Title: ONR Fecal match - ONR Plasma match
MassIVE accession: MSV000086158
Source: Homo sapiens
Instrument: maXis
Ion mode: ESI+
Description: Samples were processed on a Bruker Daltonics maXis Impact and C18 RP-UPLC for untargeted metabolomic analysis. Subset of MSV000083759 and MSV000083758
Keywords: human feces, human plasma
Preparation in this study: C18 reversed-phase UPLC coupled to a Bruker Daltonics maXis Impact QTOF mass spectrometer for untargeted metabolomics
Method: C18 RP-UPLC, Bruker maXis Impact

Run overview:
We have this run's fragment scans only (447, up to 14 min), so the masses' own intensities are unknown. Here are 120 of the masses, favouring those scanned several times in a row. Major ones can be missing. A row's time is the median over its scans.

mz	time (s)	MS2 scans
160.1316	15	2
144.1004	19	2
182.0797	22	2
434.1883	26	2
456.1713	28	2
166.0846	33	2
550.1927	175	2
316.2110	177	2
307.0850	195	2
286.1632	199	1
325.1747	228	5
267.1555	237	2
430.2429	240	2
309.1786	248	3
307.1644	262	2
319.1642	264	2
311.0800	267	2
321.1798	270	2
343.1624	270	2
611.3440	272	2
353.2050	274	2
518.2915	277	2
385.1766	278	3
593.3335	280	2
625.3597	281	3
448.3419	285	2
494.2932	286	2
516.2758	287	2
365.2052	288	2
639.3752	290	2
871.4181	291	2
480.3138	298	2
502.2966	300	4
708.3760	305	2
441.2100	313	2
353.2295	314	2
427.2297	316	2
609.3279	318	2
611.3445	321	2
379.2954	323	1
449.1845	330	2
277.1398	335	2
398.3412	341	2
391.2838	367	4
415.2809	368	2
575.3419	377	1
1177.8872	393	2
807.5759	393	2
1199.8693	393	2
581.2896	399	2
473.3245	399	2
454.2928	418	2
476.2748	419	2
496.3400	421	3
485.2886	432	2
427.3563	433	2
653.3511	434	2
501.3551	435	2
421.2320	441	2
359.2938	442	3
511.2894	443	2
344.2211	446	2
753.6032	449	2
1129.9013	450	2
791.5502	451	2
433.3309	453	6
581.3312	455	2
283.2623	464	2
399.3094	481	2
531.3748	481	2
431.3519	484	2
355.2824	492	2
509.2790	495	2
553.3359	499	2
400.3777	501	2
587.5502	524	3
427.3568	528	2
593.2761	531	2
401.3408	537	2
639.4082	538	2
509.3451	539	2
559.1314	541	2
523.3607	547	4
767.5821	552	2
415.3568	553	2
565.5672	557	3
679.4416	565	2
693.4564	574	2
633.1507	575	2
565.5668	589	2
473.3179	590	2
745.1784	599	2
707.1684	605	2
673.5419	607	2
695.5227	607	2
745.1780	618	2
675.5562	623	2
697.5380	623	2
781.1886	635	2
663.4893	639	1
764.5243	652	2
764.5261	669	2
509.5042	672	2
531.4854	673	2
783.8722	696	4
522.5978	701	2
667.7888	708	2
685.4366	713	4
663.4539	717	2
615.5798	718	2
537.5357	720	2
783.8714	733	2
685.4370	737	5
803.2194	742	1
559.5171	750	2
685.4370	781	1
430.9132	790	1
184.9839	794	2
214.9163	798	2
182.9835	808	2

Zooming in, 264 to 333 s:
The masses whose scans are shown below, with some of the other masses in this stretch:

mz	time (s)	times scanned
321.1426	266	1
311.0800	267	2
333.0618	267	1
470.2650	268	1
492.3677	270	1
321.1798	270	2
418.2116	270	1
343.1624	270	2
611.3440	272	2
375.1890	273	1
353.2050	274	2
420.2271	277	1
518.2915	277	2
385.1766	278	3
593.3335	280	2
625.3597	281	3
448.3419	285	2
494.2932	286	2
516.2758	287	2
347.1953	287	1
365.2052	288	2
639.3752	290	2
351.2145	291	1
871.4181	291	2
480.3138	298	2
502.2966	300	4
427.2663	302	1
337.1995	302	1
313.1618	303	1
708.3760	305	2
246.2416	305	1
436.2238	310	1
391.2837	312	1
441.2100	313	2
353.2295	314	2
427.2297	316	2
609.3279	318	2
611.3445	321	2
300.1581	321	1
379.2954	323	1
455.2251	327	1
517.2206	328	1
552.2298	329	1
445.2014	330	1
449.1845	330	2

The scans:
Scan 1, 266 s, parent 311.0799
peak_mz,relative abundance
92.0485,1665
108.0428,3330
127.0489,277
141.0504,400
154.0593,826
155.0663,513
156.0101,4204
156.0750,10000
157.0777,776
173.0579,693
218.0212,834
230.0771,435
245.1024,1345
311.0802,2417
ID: [M+H]+ of C12H14N4O4S, probably Sulfadimethoxine, COc1cc(NS(=O)(=O)c2ccc(N)cc2)nc(OC)n1. Likely class: Benzene and substituted derivatives.
Candidates for C12H14N4O4S [M+H]+, with the chance of each: Sulfadimethoxine, COc1cc(NS(=O)(=O)c2ccc(N)cc2)nc(OC)n1, p=79%; sulphamoprine, COc1cc(OC)nc(NS(=O)(=O)c2ccc(N)cc2)n1, p=9%; Sulfadoxine, COc1ncnc(NS(=O)(=O)c2ccc(N)cc2)c1OC, p=5%; none of these, p=7%

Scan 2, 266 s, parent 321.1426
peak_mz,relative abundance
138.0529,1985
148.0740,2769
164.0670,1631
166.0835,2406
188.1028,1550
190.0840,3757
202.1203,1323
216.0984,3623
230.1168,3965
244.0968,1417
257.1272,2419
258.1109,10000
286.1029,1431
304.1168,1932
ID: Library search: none. Ranked ion formulas (unconfirmed): C16H21N2O5+, score 0.69. The first would be C16H20N2O5 as [M+H]+. Losses from the precursor: H2O + NH3 to 286.1029.

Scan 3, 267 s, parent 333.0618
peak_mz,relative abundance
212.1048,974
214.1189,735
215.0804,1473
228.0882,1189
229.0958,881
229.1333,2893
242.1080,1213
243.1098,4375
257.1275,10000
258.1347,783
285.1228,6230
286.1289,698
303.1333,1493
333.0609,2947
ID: Elutes with scan 1, and the two masses fit one molecule, C12H14N4O4S, as [M+H]+ there and [M+Na]+ here. So this ion is probably C12H14N4NaO4S+.

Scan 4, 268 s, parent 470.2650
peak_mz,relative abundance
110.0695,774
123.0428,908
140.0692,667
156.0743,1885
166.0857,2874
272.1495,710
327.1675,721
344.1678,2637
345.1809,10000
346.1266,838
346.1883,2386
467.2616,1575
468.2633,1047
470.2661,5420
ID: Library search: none. Ranked ion formulas (unconfirmed): C26H36N3O5+, score 0.11.

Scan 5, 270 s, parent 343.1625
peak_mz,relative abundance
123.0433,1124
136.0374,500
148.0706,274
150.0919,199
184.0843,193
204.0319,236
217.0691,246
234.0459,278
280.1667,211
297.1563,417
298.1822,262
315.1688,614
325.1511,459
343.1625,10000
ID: Likely formula C17H24N2O4 ([M+Na]+, ion C17H24N2NaO4+). Another ion of the same compound would help confirm this.

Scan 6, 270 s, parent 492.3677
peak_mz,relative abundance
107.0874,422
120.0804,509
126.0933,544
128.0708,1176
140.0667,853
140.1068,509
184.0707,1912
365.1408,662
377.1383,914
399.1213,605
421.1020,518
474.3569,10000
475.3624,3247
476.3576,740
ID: Likely formula C29H49NO5 ([M+H]+, ion C29H50NO5+). Likely class: Steroids and steroid derivatives.

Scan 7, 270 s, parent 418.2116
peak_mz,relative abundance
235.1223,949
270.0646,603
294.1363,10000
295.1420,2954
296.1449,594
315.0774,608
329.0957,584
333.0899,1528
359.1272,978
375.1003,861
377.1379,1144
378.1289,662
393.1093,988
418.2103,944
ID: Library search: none. Ranked ion formulas (unconfirmed): C25H28N3O3+, score 0.16.

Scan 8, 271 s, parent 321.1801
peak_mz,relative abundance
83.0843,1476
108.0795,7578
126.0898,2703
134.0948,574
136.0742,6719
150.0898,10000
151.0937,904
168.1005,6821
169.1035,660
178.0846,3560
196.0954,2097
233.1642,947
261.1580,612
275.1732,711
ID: Comes out with scan 5, and the two masses fit one molecule, C17H24N2O4, as [M+Na]+ there and [M+H]+ here. That would make the ion C17H25N2O4+.

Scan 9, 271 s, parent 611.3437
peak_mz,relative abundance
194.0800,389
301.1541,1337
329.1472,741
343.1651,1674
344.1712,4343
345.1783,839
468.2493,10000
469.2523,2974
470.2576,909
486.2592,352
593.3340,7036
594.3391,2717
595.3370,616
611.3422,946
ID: Peaks explained: 468.2493 C31H34NO3+, 344.1712 C22H22N3O+. Likely formula C33H46N4O7 ([M+H]+, ion C33H47N4O7+). Likely class: Tetrapyrroles and derivatives.
Candidates for C33H46N4O7 [M+H]+, with the chance of each: CCC1C(C=C2NC(Cc3[nH]c(CC4NC(=O)C(C(C)O)=C4C)c(C)c3CCC(=O)O)=C(CCC(=O)O)C2C)NC(=O)C1C, p=6%; CC=C1C(O)NC(Cc2[nH]c(C=c3[nH]c(=C(O)C4NC(=O)C(C)C4CC)c(C)c3CCC(=O)O)c(CCC(=O)O)c2C)C1C, p=6%; none of these, p=88%

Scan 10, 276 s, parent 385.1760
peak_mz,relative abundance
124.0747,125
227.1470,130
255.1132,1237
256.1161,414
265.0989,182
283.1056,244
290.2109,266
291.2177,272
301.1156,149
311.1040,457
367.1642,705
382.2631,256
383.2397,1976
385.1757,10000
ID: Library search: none. No formula scored well. Losses from the precursor: H2O to 367.1642.

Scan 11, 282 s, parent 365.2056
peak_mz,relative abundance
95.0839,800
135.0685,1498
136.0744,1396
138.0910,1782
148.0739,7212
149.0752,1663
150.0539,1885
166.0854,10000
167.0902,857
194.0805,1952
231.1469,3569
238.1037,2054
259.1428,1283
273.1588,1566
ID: Best ion formula, uncertain: C19H29N2O5+.

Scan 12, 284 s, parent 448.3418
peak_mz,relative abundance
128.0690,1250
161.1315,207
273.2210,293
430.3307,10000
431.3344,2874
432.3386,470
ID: Assigned product ions: 430.3307 C27H44NO3+, 128.0690 C6H10NO2+. The ion is C27H46NO4+. Likely class: Steroids and steroid derivatives.

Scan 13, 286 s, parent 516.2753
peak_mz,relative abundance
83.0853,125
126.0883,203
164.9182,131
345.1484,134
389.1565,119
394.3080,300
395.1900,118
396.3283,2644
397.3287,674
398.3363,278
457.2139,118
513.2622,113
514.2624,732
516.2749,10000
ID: Best ion formula, uncertain: C27H43NNaO5S+. Another ion of the same compound would help confirm this.

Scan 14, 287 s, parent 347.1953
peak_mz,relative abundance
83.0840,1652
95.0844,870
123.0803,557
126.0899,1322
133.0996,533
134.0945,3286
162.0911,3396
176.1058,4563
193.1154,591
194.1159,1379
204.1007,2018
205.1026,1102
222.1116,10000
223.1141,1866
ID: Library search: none. Ranked ion formulas (unconfirmed): C19H27N2O4+, score 0.50. Low-mass fragments fit 133.0996 C10H13+, 123.0803 C8H11O+, 95.0844 C7H11+, 83.0840 C6H11+.

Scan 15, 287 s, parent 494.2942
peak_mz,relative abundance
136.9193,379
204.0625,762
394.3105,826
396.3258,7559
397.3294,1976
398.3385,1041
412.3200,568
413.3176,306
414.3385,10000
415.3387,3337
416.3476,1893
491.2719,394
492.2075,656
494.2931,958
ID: Likely formula C27H43NO5S ([M+H]+, ion C27H44NO5S+).

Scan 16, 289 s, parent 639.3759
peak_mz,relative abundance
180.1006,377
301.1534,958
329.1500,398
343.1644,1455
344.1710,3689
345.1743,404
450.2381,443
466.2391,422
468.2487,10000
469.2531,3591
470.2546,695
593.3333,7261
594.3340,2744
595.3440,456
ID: Assigned ions: 595.3440 C33H47N4O6+, 468.2487 C26H34N3O5+, 344.1710 C22H22N3O+, 301.1534 C17H21N2O3+. Likely formula C35H50N4O7 ([M+H]+, ion C35H51N4O7+). Likely class: Tetrapyrroles and derivatives.

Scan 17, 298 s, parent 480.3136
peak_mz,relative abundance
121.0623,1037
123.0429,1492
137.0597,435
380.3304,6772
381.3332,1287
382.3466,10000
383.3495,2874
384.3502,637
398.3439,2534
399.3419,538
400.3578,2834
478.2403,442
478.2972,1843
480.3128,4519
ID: Likely formula C27H45NO4S ([M+H]+, ion C27H46NO4S+). Likely class: Steroids and steroid derivatives. A better scan would help confirm this.

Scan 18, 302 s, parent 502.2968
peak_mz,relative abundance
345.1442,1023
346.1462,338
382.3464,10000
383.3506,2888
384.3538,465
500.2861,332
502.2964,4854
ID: Appears at about the same time as scan 17, and the two masses fit one molecule, C27H45NO4S, as [M+H]+ there and [M+Na]+ here. The ion is then C27H45NNaO4S+.

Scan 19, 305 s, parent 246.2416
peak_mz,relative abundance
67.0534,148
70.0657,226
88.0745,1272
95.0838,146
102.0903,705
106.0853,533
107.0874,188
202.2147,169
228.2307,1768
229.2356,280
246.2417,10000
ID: Fragments: 228.2307 C14H30NO+, 202.2147 C12H28NO+. The ion is C14H32NO2+.

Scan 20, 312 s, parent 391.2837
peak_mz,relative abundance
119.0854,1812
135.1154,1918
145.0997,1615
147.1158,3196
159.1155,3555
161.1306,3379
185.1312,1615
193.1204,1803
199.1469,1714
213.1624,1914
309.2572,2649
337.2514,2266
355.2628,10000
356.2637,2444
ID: [M+H-H2O]+, C24H40O5, CC(CCC(=O)O)C1CCC2C3C(O)CC4CC(O)CCC4(C)C3CC(O)C12C, cholic acid [level 2] The isomer Muricholic acid (CC(CCC(=O)O)C1CCC2C3C(O)C(O)C4CC(O)CCC4(C)C3CCC12C) fits about as well. (Lipids and lipid-like molecules > Steroids and steroid derivatives)

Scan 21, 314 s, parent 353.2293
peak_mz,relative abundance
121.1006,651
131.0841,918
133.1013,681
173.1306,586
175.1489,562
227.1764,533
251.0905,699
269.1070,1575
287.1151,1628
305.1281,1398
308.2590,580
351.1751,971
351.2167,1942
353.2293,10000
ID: The ion is C18H34NaO5+. A better scan would help confirm this.

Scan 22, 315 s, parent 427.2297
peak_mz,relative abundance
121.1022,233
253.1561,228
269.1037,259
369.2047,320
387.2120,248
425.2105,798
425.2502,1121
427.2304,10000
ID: The ion is C20H36NaO8+. A better scan would help confirm this.

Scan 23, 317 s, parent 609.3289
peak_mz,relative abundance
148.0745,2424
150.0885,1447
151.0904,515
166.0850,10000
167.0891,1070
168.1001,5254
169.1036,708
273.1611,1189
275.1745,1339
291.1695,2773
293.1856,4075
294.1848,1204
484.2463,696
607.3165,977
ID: Likely formula C33H44N4O7 ([M+H]+, ion C33H45N4O7+). Likely class: Tetrapyrroles and derivatives.
Candidates for C33H44N4O7 [M+H]+, with the chance of each: CCC1=C(C)C(Cc2[nH]c(Cc3[nH]c(CC4NC(=O)C(C)=C4CCO)c(C)c3CCC(=O)O)c(CCC(=O)O)c2C)NC1=O, p=10%; none of these, p=90%

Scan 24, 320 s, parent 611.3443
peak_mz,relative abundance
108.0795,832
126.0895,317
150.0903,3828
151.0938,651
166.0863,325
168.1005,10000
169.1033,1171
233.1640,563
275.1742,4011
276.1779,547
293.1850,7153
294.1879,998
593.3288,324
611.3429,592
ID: Fragments: 293.1850 C16H25N2O3+, 275.1742 C16H23N2O2+, 168.1005 C9H14NO2+. Likely formula C33H46N4O7 ([M+H]+, ion C33H47N4O7+). Likely class: Tetrapyrroles and derivatives.

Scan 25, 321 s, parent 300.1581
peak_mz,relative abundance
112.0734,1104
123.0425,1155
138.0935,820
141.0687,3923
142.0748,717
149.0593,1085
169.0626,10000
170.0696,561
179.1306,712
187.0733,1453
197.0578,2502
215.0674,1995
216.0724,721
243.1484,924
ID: The ion is C18H22NO3+.

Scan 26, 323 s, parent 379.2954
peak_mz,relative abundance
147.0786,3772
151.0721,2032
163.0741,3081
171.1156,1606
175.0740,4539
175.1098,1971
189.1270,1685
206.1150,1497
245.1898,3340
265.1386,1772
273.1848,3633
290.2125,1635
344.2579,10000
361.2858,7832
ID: Likely formula C22H38N2O3 ([M+H]+, ion C22H39N2O3+).

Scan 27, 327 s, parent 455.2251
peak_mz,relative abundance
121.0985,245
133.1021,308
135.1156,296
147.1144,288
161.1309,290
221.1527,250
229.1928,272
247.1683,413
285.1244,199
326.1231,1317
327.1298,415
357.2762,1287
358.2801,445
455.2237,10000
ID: The ion is C21H36NaO9+. A better scan would help confirm this.

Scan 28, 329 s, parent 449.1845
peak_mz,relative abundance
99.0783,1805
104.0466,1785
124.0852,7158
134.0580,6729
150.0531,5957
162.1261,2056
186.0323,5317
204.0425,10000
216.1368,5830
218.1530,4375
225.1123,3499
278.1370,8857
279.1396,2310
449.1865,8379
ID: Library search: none. Ranked ion formulas (unconfirmed): C21H29N4O5S+, score 0.09. Low-mass fragments fit 162.1261 C11H16N+.

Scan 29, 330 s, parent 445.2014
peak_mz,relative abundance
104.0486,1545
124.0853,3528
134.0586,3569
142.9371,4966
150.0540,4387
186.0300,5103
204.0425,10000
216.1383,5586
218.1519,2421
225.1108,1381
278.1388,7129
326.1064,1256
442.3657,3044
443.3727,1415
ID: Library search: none. No formula scored well. Low-mass fragments fit 104.0486 C7H6N+.

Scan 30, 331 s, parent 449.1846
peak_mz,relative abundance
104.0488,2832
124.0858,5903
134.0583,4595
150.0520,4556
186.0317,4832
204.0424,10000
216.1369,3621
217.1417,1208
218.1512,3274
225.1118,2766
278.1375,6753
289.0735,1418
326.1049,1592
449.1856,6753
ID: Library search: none. Ranked ion formulas (unconfirmed): C21H29N4O5S+, score 0.09. Low-mass fragments fit 104.0488 C7H6N+.

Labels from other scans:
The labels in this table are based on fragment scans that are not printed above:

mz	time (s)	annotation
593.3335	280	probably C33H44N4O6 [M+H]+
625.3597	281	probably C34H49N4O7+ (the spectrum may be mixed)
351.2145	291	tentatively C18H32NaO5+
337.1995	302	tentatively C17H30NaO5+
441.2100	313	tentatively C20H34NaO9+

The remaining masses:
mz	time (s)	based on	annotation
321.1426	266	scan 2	not assigned
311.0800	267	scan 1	likely Sulfadimethoxine, C12H14N4O4S [M+H]+, often an added standard
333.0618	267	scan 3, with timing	probably [M+Na]+ of the molecule that gives 311.0800 (likely Sulfadimethoxine), often an added standard
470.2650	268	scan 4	not assigned
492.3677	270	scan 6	probably C29H49NO5 [M+H]+
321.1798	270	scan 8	probably C17H24N2O4 [M+H]+
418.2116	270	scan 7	not assigned
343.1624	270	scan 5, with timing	probably [M+Na]+ of the molecule that gives 321.1798 (C17H24N2O4)
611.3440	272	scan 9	probably C33H46N4O7 [M+H]+
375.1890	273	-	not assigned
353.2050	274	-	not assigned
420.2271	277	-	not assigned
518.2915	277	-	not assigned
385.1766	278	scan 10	not assigned
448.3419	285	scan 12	C27H46NO4+
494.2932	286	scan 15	probably C27H43NO5S [M+H]+
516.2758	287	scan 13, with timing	probably [M+Na]+ of the molecule that gives 494.2932 (C27H43NO5S)
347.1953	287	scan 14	not assigned
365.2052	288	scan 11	tentatively C19H29N2O5+
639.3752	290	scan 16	probably C35H50N4O7 [M+H]+
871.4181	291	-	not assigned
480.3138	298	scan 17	probably C27H45NO4S [M+H]+
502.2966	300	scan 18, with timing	probably [M+Na]+ of the molecule that gives 480.3138 (C27H45NO4S)
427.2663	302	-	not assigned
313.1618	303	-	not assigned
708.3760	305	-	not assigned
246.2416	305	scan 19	C14H32NO2+
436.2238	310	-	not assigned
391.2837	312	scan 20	putatively cholic acid or an isomer, C24H40O5 [M+H-H2O]+
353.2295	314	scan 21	probably C18H34NaO5+
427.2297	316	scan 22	probably C20H36NaO8+
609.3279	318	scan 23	probably C33H44N4O7 [M+H]+
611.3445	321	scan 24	probably C33H46N4O7 [M+H]+
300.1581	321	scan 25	C18H22NO3+
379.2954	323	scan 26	probably C22H38N2O3 [M+H]+
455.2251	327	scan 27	probably C21H36NaO9+
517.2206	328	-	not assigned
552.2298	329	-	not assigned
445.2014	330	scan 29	not assigned
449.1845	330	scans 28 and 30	not assigned

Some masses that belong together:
- At 267 s, 2 masses probably come from one molecule, likely Sulfadimethoxine (C12H14N4O4S), often an added standard: 311.0800 [M+H]+ and 333.0618 [M+Na]+.
- At 270 s, 2 masses probably come from one molecule, C17H24N2O4: 321.1798 [M+H]+ and 343.1624 [M+Na]+.
- At 286 s, 2 masses probably come from one molecule, C27H43NO5S: 494.2932 [M+H]+ and 516.2758 [M+Na]+.
- At 298 s, 2 masses probably come from one molecule, C27H45NO4S: 480.3138 [M+H]+ and 502.2966 [M+Na]+.